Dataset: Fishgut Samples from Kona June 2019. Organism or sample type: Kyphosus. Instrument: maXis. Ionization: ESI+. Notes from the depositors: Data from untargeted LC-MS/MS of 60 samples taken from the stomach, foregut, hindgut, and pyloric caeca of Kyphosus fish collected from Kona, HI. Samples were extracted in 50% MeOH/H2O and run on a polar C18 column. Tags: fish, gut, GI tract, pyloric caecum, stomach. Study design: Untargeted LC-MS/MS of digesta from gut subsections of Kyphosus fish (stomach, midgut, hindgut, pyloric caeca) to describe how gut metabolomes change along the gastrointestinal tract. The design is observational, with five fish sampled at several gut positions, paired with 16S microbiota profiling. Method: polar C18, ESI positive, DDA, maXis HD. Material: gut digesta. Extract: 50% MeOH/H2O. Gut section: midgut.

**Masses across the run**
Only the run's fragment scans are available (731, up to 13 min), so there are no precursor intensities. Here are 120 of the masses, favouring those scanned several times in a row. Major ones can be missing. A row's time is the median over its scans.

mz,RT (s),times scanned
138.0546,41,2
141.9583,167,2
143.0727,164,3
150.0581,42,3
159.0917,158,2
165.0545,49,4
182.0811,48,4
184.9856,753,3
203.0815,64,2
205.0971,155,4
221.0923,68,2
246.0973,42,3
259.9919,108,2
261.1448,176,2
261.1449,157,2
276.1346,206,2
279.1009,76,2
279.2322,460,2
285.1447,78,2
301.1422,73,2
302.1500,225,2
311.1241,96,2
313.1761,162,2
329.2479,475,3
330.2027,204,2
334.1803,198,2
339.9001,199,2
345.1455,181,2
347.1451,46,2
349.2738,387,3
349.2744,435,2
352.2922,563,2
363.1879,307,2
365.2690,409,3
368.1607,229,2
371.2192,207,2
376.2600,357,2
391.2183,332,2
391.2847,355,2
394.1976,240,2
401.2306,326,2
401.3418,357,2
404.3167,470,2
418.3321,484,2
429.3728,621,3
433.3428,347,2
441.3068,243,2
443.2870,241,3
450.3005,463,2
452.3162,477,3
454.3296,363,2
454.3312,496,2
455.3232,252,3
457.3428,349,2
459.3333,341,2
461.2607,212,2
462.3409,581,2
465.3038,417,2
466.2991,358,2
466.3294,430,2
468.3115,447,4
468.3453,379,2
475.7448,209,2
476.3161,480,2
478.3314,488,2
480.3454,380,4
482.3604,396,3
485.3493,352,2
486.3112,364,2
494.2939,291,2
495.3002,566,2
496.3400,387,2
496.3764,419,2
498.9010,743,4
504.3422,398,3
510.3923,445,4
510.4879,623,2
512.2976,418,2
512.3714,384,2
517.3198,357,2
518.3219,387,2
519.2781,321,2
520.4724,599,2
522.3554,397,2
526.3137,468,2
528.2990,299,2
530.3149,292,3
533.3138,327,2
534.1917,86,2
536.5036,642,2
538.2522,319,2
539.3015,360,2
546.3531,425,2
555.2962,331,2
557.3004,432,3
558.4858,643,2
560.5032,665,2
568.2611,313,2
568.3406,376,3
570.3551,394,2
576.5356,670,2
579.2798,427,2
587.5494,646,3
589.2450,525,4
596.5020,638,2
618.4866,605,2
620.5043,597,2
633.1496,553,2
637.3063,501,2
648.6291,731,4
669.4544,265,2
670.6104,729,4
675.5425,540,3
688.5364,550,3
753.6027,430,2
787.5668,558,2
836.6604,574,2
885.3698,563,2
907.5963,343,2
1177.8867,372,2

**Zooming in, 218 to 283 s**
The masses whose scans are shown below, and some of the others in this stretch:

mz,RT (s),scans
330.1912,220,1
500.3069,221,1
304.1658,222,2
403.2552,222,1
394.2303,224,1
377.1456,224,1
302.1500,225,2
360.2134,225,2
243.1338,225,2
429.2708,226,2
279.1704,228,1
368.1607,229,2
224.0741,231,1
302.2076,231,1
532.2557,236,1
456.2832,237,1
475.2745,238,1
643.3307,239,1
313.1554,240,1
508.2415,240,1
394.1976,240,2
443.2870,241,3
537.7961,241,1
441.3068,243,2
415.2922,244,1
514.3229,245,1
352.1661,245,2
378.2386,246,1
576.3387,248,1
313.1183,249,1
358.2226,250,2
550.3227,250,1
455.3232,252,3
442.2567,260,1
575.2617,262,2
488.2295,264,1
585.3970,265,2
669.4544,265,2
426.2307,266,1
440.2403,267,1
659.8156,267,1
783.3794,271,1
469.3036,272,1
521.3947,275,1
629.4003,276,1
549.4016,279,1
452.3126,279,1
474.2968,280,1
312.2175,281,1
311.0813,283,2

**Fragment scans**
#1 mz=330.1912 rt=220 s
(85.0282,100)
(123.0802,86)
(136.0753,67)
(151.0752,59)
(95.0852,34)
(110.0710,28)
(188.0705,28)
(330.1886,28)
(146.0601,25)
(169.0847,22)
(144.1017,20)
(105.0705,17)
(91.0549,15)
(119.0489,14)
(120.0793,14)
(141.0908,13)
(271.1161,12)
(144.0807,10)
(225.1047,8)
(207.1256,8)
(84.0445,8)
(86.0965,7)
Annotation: Lipid: CAR 9:2;O2 (C16H27NO6, [M+H]+). The places of the oxygens and of any double bond are not determined.
Peak formulas, by exact mass: 330.1886 = C16H28NO6+ (precursor); 271.1161 = C13H19O6+ (C3H9N lost); 151.0752 = C9H11O2+; 146.0601 = C9H8NO+; 144.1017 = C7H14NO2+; 144.0807 = C10H10N+; 141.0908 = C8H13O2+; 136.0753 = C8H10NO+; 123.0802 = C8H11O+; 119.0489 = C8H7O+; 105.0705 = C8H9+; 95.0852 = C7H11+; 91.0549 = C7H7+; 86.0965 = C5H12N+; 85.0282 = C4H5O2+; 84.0445 = C4H6NO+

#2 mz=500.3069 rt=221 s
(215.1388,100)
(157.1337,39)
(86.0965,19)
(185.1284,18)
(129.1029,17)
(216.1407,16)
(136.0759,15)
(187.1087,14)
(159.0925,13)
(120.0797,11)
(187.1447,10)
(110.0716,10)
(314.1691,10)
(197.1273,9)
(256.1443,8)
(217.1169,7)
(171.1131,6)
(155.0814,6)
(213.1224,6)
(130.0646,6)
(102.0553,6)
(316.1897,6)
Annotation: Likely formula C23H41N5O7 ([M+H]+, ion C23H42N5O7+).
Peak formulas, by exact mass: 314.1691 = C14H24N3O5+; 256.1443 = C15H18N3O+; 215.1388 = C10H19N2O3+; 213.1224 = C10H17N2O3+; 197.1273 = C10H17N2O2+; 187.1447 = C9H19N2O2+; 185.1284 = C9H17N2O2+; 171.1131 = C8H15N2O2+; 157.1337 = C8H17N2O+; 155.0814 = C7H11N2O2+; 136.0759 = C8H10NO+; 130.0646 = C9H8N+; 129.1029 = C6H13N2O+; 120.0797 = C8H10N+; 110.0716 = C5H8N3+; 102.0553 = C4H8NO2+; 86.0965 = C5H12N+
Chance of each structure for C23H41N5O7 [M+H]+: 0.05 CCC(C)C(NC(=O)C(C)N)C(=O)NC(C(=O)N1CCCC1C(=O)NC(C(=O)O)C(C)C)C(C)O (in silico); 0.05 CC(C)CC(NC(=O)C(C)N)C(=O)NC(C(=O)N1CCCC1C(=O)NC(C(=O)O)C(C)C)C(C)O (in silico); 0.04 CCC(C)C(N)C(=O)NC(C)C(=O)NC(C(=O)N1CCCC1C(=O)NC(C(=O)O)C(C)C)C(C)O (in silico); 0.86 not listed

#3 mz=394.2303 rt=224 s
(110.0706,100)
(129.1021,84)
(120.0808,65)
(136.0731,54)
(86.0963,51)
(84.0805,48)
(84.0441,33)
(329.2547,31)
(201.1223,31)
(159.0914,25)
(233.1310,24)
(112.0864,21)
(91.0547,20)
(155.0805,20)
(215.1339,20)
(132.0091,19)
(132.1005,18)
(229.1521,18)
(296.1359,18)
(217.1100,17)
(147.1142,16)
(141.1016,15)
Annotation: Low-mass fragments fit 159.0914 C10H11N2+, 129.1021 C6H13N2O+, 120.0808 C8H10N+, 112.0864 C5H10N3+, 110.0706 C5H8N3+, 91.0547 C7H7+, 86.0963 C5H12N+, 84.0805 C5H10N+, 84.0441 C4H6NO+. Commonly read as 159.0914 (tryptophan immonium), 120.0808 (phenylalanine immonium), 110.0706 (histidine immonium), though other structures fit.

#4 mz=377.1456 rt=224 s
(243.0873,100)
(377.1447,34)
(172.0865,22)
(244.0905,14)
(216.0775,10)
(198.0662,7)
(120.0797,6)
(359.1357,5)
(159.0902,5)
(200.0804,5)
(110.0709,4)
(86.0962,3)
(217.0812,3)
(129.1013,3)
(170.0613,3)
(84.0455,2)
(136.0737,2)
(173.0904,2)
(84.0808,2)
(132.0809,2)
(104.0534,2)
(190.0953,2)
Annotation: Riboflavin, Cc1cc2nc3c(=O)[nH]c(=O)nc-3n(CC(O)C(O)C(O)CO)c2cc1C; C17H20N4O6, [M+H]+. No standard was run. Likely class: Pteridines and derivatives.
Peak formulas, by exact mass: 377.1447 = C17H21N4O6+ (precursor); 359.1357 = C17H19N4O5+ (H2O lost); 243.0873 = C12H11N4O2+ (*n1c2nc(=O)[nH]c(=O)c-2nc2cc(C)c(C)cc21); 198.0662 = C11H8N3O+; 172.0865 = C10H10N3+; 120.0797 = C8H10N+; 110.0709 = C5H8N3+
Chance of each structure for C17H20N4O6 [M+H]+: 0.92 Riboflavin, Cc1cc2nc3c(=O)[nH]c(=O)nc-3n(CC(O)C(O)C(O)CO)c2cc1C; 0.08 not listed

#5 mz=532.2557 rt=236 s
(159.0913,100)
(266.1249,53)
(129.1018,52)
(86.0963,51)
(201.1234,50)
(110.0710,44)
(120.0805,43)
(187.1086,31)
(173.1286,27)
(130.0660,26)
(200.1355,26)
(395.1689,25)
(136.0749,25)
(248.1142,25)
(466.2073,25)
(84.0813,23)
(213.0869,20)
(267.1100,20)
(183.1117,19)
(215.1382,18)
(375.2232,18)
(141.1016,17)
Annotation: Best ion formula, uncertain: C29H34N5O5+.
Peak formulas, by exact mass: 466.2073 = C24H28N5O5+ (C5H6 lost); 266.1249 = C11H16N5O3+; 248.1142 = C11H14N5O2+; 215.1382 = C10H19N2O3+; 213.0869 = C9H13N2O4+; 201.1234 = C9H17N2O3+; 183.1117 = C9H15N2O2+; 173.1286 = C8H17N2O2+; 159.0913 = C10H11N2+; 141.1016 = C7H13N2O+; 136.0749 = C8H10NO+; 129.1018 = C6H13N2O+; 120.0805 = C8H10N+; 110.0710 = C5H8N3+; 86.0963 = C5H12N+; 84.0813 = C5H10N+

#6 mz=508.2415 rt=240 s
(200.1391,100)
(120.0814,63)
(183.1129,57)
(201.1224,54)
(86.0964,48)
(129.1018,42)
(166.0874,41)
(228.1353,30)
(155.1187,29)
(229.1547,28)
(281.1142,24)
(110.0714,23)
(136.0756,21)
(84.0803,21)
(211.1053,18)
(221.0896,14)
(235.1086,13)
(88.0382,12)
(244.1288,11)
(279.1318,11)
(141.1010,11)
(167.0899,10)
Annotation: Low-mass fragments fit 136.0756 C8H10NO+, 86.0964 C5H12N+, 84.0803 C5H10N+. Commonly read as 136.0756 (tyrosine immonium), 86.0964 (leucine or isoleucine immonium), 84.0803 (lysine or pipecolate immonium), though other structures fit.

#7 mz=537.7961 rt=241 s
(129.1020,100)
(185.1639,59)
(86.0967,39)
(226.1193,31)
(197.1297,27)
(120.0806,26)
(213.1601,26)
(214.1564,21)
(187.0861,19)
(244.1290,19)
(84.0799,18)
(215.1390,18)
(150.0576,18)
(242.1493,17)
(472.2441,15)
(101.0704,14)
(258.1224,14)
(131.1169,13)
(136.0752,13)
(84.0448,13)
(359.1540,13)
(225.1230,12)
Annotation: Low-mass fragments fit 129.1020 C6H13N2O+, 120.0806 C8H10N+, 101.0704 C4H9N2O+, 86.0967 C5H12N+, 84.0448 C4H6NO+. Commonly read as 120.0806 (phenylalanine immonium), 86.0967 (leucine or isoleucine immonium), though other structures fit.

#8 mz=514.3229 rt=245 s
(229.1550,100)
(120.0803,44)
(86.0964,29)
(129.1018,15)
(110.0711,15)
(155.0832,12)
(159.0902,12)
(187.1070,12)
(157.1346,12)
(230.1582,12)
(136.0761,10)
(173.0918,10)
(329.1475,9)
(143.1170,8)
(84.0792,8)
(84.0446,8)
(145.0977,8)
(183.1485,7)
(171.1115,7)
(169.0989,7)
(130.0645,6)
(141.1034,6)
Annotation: Likely formula C24H43N5O7 ([M+H]+, ion C24H44N5O7+). A better scan would help confirm this.
Peak formulas, by exact mass: 229.1550 = C11H21N2O3+; 187.1070 = C8H15N2O3+; 183.1485 = C10H19N2O+; 173.0918 = C7H13N2O3+; 145.0977 = C6H13N2O2+; 143.1170 = C7H15N2O+; 136.0761 = C8H10NO+; 130.0645 = C9H8N+; 129.1018 = C6H13N2O+; 120.0803 = C8H10N+; 110.0711 = C5H8N3+; 86.0964 = C5H12N+; 84.0446 = C4H6NO+

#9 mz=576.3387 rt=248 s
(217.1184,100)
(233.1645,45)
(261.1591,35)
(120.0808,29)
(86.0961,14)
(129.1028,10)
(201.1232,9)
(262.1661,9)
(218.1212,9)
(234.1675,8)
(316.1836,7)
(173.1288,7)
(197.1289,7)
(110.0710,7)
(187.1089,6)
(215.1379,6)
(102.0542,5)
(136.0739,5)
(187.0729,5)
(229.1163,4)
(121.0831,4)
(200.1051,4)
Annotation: Likely formula C29H45N5O7 ([M+H]+, ion C29H46N5O7+). Likely class: Polypeptides.
Peak formulas, by exact mass: 316.1836 = C9H26N5O7+; 262.1661 = C13H20N5O+; 261.1591 = C15H21N2O2+; 233.1645 = C14H21N2O+; 217.1184 = C9H17N2O4+; 215.1379 = C10H19N2O3+; 201.1232 = C9H17N2O3+; 197.1289 = C10H17N2O2+; 173.1288 = C8H17N2O2+; 129.1028 = C6H13N2O+; 120.0808 = C8H10N+; 110.0710 = C5H8N3+; 102.0542 = C4H8NO2+; 86.0961 = C5H12N+
Chance of each structure for C29H45N5O7 [M+H]+: 0.09 CCC(C)C(NC(=O)C(N)Cc1ccccc1)C(=O)NC(C(=O)N1CCCC1C(=O)NC(C(=O)O)C(C)O)C(C)C (in silico); 0.03 CC(C)CC(NC(=O)C(N)Cc1ccccc1)C(=O)NC(C(=O)N1CCCC1C(=O)NC(C(=O)O)C(C)O)C(C)C (in silico); 0.88 not listed

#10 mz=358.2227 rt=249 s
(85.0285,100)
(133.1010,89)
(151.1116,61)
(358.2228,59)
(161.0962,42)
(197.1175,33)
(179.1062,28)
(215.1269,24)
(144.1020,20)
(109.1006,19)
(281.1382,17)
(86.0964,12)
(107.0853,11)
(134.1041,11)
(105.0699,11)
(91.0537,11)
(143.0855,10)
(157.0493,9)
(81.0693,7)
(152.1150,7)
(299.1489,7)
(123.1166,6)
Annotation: CAR 11:2;O2, C18H31NO6, [M+H]+; acylcarnitine by its class-specific fragments. The places of the oxygens and of any double bond are not determined.
Peak formulas, by exact mass: 358.2228 = C18H32NO6+ (precursor); 299.1489 = C15H23O6+ (C3H9N lost); 281.1382 = C15H21O5+; 215.1269 = C11H19O4+; 197.1175 = C11H17O3+; 179.1062 = C11H15O2+; 161.0962 = C11H13O+; 157.0493 = C7H9O4+; 151.1116 = C10H15O+; 144.1020 = C7H14NO2+; 143.0855 = C11H11+; 133.1010 = C10H13+; 123.1166 = C9H15+; 109.1006 = C8H13+; 107.0853 = C8H11+; 105.0699 = C8H9+; 91.0537 = C7H7+; 86.0964 = C5H12N+; 85.0285 = C4H5O2+; 81.0693 = C6H9+

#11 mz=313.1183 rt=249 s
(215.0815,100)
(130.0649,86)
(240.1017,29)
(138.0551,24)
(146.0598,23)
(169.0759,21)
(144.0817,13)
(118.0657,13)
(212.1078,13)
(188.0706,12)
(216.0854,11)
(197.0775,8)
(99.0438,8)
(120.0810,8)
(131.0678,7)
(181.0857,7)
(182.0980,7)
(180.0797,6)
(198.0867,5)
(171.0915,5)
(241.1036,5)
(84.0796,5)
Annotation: Likely formula C17H16N2O4 ([M+H]+, ion C17H17N2O4+).
Peak formulas, by exact mass: 240.1017 = C15H14NO2+ (C2H3NO2 lost); 215.0815 = C12H11N2O2+ (C5H6O2 lost); 188.0706 = C11H10NO2+; 181.0857 = C10H13O3+; 180.0797 = C13H10N+; 171.0915 = C11H11N2+; 169.0759 = C11H9N2+; 146.0598 = C9H8NO+; 138.0551 = C7H8NO2+; 130.0649 = C9H8N+; 120.0810 = C8H10N+; 118.0657 = C8H8N+; 99.0438 = C5H7O2+

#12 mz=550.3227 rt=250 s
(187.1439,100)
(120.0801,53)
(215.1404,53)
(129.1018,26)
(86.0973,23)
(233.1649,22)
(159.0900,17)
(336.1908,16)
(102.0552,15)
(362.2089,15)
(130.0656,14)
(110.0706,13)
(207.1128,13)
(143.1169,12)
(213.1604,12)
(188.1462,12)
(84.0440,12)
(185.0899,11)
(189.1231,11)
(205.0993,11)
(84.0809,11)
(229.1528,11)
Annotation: Likely formula C27H43N5O7 ([M+H]+, ion C27H44N5O7+). A better scan would help confirm this.
Peak formulas, by exact mass: 362.2089 = C21H30O5+•; 336.1908 = C17H26N3O4+; 233.1649 = C14H21N2O+; 215.1404 = C13H17N3+•; 213.1604 = C11H21N2O2+; 207.1128 = C11H15N2O2+; 189.1231 = C8H17N2O3+; 187.1439 = C9H19N2O2+; 185.0899 = C6H11N5O2+•; 143.1169 = C7H15N2O+; 130.0656 = C9H8N+; 129.1018 = C6H13N2O+; 120.0801 = C8H10N+; 110.0706 = C5H8N3+; 102.0552 = C4H8NO2+; 86.0973 = C5H12N+; 84.0809 = C5H10N+; 84.0440 = C4H6NO+

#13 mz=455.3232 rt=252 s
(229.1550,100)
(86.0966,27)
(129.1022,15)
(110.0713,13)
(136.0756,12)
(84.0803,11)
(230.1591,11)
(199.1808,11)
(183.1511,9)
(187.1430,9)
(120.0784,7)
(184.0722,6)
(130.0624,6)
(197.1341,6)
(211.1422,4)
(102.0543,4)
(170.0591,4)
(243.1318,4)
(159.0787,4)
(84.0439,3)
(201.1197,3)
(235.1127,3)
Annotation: Ion formula C23H43N4O5+; adduct and structure open.
Peak formulas, by exact mass: 229.1550 = C11H21N2O3+; 199.1808 = C11H23N2O+; 187.1430 = C9H19N2O2+; 136.0756 = C8H10NO+; 129.1022 = C6H13N2O+; 110.0713 = C5H8N3+; 86.0966 = C5H12N+; 84.0803 = C5H10N+

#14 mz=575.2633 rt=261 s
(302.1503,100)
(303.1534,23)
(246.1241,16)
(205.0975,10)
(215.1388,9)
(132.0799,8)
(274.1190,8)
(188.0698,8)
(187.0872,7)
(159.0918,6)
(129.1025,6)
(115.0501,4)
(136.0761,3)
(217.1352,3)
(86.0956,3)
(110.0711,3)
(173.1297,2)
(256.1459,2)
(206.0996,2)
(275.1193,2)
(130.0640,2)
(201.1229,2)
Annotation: Ion formula C30H35N6O6+; adduct and structure open.
Peak formulas, by exact mass: 302.1503 = C16H20N3O3+; 274.1190 = C14H16N3O3+; 246.1241 = C13H16N3O2+; 215.1388 = C10H19N2O3+; 205.0975 = C11H13N2O2+; 188.0698 = C11H10NO2+; 187.0872 = C11H11N2O+; 159.0918 = C10H11N2+; 132.0799 = C9H10N+; 129.1025 = C6H13N2O+; 115.0501 = C4H7N2O2+

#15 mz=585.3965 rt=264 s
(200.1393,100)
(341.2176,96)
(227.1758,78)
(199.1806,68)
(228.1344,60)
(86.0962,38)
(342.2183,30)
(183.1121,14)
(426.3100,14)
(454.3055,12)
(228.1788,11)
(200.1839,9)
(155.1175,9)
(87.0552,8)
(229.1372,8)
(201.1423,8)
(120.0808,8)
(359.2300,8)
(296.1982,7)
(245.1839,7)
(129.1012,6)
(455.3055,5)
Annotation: Likely formula C28H52N6O7 ([M+H]+, ion C28H53N6O7+).
Peak formulas, by exact mass: 454.3055 = C27H40N3O3+; 426.3100 = C26H40N3O2+; 341.2176 = C16H29N4O4+; 228.1344 = C10H18N3O3+; 227.1758 = C12H23N2O2+; 200.1393 = C9H18N3O2+; 199.1806 = C11H23N2O+; 183.1121 = C9H15N2O2+; 155.1175 = C8H15N2O+; 129.1012 = C6H13N2O+; 120.0808 = C8H10N+; 87.0552 = C3H7N2O+; 86.0962 = C5H12N+

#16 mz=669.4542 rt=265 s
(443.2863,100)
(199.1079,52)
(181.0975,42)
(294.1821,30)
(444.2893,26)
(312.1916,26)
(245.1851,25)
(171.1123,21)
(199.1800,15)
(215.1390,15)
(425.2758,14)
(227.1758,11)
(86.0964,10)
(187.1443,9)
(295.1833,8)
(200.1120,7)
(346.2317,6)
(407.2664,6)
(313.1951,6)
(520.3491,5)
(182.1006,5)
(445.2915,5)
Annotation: Likely formula C33H60N6O8 ([M+H]+, ion C33H61N6O8+).
Peak formulas, by exact mass: 520.3491 = C27H46N5O5+; 443.2863 = C21H39N4O6+; 425.2758 = C21H37N4O5+; 312.1916 = C15H26N3O4+; 245.1851 = C12H25N2O3+; 227.1758 = C12H23N2O2+; 215.1390 = C10H19N2O3+; 199.1800 = C11H23N2O+; 199.1079 = C9H15N2O3+; 187.1443 = C9H19N2O2+; 181.0975 = C9H13N2O2+; 171.1123 = C8H15N2O2+; 86.0964 = C5H12N+

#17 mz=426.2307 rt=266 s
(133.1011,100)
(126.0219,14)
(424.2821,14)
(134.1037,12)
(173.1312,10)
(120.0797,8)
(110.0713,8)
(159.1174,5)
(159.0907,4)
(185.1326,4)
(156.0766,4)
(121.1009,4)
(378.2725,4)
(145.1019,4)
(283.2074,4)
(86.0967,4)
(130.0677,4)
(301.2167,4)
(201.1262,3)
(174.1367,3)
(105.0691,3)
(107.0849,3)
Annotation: Low-mass fragments fit 133.1011 C10H13+, 110.0713 C5H8N3+.

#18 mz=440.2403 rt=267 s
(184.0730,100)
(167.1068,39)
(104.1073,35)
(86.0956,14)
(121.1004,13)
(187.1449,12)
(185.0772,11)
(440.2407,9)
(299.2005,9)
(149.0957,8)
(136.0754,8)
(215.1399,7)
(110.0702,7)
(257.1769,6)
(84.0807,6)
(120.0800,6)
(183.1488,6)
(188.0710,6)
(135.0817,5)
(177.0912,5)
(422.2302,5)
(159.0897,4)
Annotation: Probably PC 11:0, C19H38NO8P, as [M+H]+.
Peak formulas, by exact mass: 440.2407 = C19H39NO8P+ (precursor); 422.2302 = C19H37NO7P+ (H2O lost); 188.0710 = C11H10NO2+; 184.0730 = C5H15NO4P+; 177.0912 = C11H13O2+; 167.1068 = C10H15O2+; 149.0957 = C10H13O+; 136.0754 = C8H10NO+; 121.1004 = C9H13+; 120.0800 = C8H10N+; 104.1073 = C5H14NO+; 86.0956 = C5H12N+; 84.0807 = C5H10N+

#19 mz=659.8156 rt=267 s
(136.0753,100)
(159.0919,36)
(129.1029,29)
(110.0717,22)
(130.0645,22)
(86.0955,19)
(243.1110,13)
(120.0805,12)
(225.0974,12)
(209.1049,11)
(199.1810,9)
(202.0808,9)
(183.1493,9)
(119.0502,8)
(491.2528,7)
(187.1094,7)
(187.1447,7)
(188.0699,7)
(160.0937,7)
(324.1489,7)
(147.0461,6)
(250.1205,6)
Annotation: Low-mass fragments fit 159.0919 C10H11N2+, 130.0645 C9H8N+, 120.0805 C8H10N+. Commonly read as 159.0919 (tryptophan immonium), 130.0645 (indole methylene), though other structures fit.

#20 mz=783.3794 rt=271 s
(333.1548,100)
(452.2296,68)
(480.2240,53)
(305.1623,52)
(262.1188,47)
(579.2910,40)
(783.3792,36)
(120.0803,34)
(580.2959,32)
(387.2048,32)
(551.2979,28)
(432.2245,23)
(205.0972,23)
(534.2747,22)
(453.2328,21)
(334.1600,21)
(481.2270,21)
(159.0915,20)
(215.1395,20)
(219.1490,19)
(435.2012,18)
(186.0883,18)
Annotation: Low-mass fragments fit 159.0915 C10H11N2+, 120.0803 C8H10N+. Commonly read as 159.0915 (tryptophan immonium), 120.0803 (phenylalanine immonium), though other structures fit.

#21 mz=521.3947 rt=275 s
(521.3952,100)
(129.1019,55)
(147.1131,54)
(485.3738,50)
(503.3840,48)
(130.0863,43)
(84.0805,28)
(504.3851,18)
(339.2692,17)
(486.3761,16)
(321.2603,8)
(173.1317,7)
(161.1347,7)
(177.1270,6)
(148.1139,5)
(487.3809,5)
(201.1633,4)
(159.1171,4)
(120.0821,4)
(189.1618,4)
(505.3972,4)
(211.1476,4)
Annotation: [M+H]+ of C30H52N2O5: Lys-DCA, CC(CCC(=O)NC(CCCCN)C(=O)O)C1CCC2C3CCC4CC(O)CCC4(C)C3CC(O)C12C, or an isomer much like it.
Peak formulas, by exact mass: 521.3952 = C30H53N2O5+ (precursor); 503.3840 = C30H51N2O4+ (H2O lost); 485.3738 = C30H49N2O3+ (2 H2O lost); 211.1476 = C16H19+; 201.1633 = C15H21+; 177.1270 = C12H17O+; 173.1317 = C13H17+; 159.1171 = C12H15+; 147.1131 = C6H15N2O2+; 130.0863 = C6H12NO2+; 129.1019 = C6H13N2O+; 84.0805 = C5H10N+
Chance of each structure for C30H52N2O5 [M+H]+: 0.15 Lys-DCA, CC(CCC(=O)NC(CCCCN)C(=O)O)C1CCC2C3CCC4CC(O)CCC4(C)C3CC(O)C12C; 0.03 CC(CCC(=O)NCCCCC(N)C(=O)O)C1CCC2C3CCC4CC(O)CCC4(C)C3CC(O)C12C; 0.82 not listed

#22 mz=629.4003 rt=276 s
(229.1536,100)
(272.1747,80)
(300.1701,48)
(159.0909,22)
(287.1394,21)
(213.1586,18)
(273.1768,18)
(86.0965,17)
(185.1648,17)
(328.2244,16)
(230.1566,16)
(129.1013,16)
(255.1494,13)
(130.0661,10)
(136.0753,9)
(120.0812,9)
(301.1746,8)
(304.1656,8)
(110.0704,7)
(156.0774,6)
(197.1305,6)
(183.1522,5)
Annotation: Low-mass fragments fit 159.0909 C10H11N2+, 120.0812 C8H10N+, 110.0704 C5H8N3+, 86.0965 C5H12N+. Commonly read as 159.0909 (tryptophan immonium), 86.0965 (leucine or isoleucine immonium), though other structures fit.

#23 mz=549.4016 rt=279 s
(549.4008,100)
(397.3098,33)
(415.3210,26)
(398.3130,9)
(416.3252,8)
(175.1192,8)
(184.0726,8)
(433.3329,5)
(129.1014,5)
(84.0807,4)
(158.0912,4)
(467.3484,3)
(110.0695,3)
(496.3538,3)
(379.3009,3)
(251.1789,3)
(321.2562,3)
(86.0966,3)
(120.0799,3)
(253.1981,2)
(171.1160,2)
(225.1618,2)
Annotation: Low-mass fragments fit 171.1160 C13H15+, 120.0799 C8H10N+, 86.0966 C5H12N+, 84.0807 C5H10N+.

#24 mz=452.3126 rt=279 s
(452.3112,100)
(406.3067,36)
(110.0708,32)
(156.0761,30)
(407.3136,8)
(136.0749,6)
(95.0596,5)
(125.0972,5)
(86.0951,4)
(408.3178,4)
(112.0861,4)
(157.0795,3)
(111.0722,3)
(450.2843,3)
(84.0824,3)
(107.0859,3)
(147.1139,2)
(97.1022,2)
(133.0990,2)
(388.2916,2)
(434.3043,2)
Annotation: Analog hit: FA 18:2 amide of histidine | [M+H]+ | delta +34.0055 | +H2O2. So [M+H]+ of C24H41N3O5. Treat the relationship as a lead only.
Peak formulas, by exact mass: 452.3112 = C24H42N3O5+ (precursor); 407.3136 = C23H41N3O3+•; 406.3067 = C23H40N3O3+ (CH2O2 lost); 156.0761 = C6H10N3O2+; 112.0861 = C5H10N3+; 110.0708 = C5H8N3+; 95.0596 = C5H7N2+

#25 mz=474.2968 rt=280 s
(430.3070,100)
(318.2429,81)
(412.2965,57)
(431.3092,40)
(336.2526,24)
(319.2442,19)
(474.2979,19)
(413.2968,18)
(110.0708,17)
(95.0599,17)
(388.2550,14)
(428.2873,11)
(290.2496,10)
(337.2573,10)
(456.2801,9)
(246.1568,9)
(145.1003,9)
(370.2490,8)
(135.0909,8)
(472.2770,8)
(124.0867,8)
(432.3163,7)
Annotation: Mass differences fit CO2 to 430.3070. Low-mass fragments fit 145.1003 C11H13+, 135.0909 C8H11N2+, 124.0867 C6H10N3+, 110.0708 C5H8N3+, 95.0599 C5H7N2+. Commonly read as 110.0708 (histidine immonium), though other structures fit.

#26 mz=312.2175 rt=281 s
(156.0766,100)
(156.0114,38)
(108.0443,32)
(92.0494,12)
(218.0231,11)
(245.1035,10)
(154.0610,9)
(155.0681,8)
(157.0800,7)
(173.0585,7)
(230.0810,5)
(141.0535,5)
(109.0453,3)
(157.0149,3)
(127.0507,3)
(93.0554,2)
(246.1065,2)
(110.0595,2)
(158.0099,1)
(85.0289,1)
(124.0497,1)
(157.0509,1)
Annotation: Low-mass fragments fit 108.0443 C6H6NO+, 92.0494 C6H6N+.

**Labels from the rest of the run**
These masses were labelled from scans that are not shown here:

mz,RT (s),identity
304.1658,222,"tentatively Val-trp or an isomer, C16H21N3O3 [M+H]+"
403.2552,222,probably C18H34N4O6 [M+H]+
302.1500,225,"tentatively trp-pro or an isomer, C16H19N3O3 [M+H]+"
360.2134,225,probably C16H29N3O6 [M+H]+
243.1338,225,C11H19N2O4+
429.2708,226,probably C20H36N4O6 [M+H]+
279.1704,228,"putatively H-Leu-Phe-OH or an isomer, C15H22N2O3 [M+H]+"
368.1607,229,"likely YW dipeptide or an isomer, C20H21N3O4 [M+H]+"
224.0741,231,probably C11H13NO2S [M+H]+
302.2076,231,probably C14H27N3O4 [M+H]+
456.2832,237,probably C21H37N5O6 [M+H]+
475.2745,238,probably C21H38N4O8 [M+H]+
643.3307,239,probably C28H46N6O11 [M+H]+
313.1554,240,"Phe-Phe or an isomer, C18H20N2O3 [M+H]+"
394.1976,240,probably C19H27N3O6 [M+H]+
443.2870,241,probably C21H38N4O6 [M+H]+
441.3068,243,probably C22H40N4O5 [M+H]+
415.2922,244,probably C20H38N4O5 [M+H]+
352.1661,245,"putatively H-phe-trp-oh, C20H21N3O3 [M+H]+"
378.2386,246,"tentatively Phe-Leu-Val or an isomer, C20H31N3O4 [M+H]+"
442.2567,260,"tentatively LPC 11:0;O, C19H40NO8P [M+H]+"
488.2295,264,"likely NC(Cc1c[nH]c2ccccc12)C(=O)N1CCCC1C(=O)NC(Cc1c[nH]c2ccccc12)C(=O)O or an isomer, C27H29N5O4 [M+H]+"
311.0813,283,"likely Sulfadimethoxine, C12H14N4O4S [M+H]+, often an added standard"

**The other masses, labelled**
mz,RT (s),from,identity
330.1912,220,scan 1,"CAR 9:2;O2, C16H27NO6 [M+H]+"
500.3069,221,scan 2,probably C23H41N5O7 [M+H]+
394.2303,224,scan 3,unknown
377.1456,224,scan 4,"Riboflavin, C17H20N4O6 [M+H]+"
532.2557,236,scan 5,tentatively C29H34N5O5+
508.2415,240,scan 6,unknown
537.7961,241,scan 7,unknown
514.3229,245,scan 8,probably C24H43N5O7 [M+H]+
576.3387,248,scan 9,probably C29H45N5O7 [M+H]+
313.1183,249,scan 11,probably C17H16N2O4 [M+H]+
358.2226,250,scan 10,"CAR 11:2;O2, C18H31NO6 [M+H]+"
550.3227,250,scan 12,probably C27H43N5O7 [M+H]+
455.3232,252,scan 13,C23H43N4O5+
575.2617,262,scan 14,C30H35N6O6+
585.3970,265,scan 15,probably C28H52N6O7 [M+H]+
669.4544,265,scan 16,probably C33H60N6O8 [M+H]+
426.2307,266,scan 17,unknown
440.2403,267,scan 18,"likely PC 11:0, C19H38NO8P [M+H]+"
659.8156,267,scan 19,unknown
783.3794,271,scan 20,unknown
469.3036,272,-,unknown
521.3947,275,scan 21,"Lys-DCA or an isomer, C30H52N2O5 [M+H]+"
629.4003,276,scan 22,unknown
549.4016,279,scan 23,unknown
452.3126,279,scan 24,probably C24H41N3O5 [M+H]+
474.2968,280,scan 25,unknown
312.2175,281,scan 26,unknown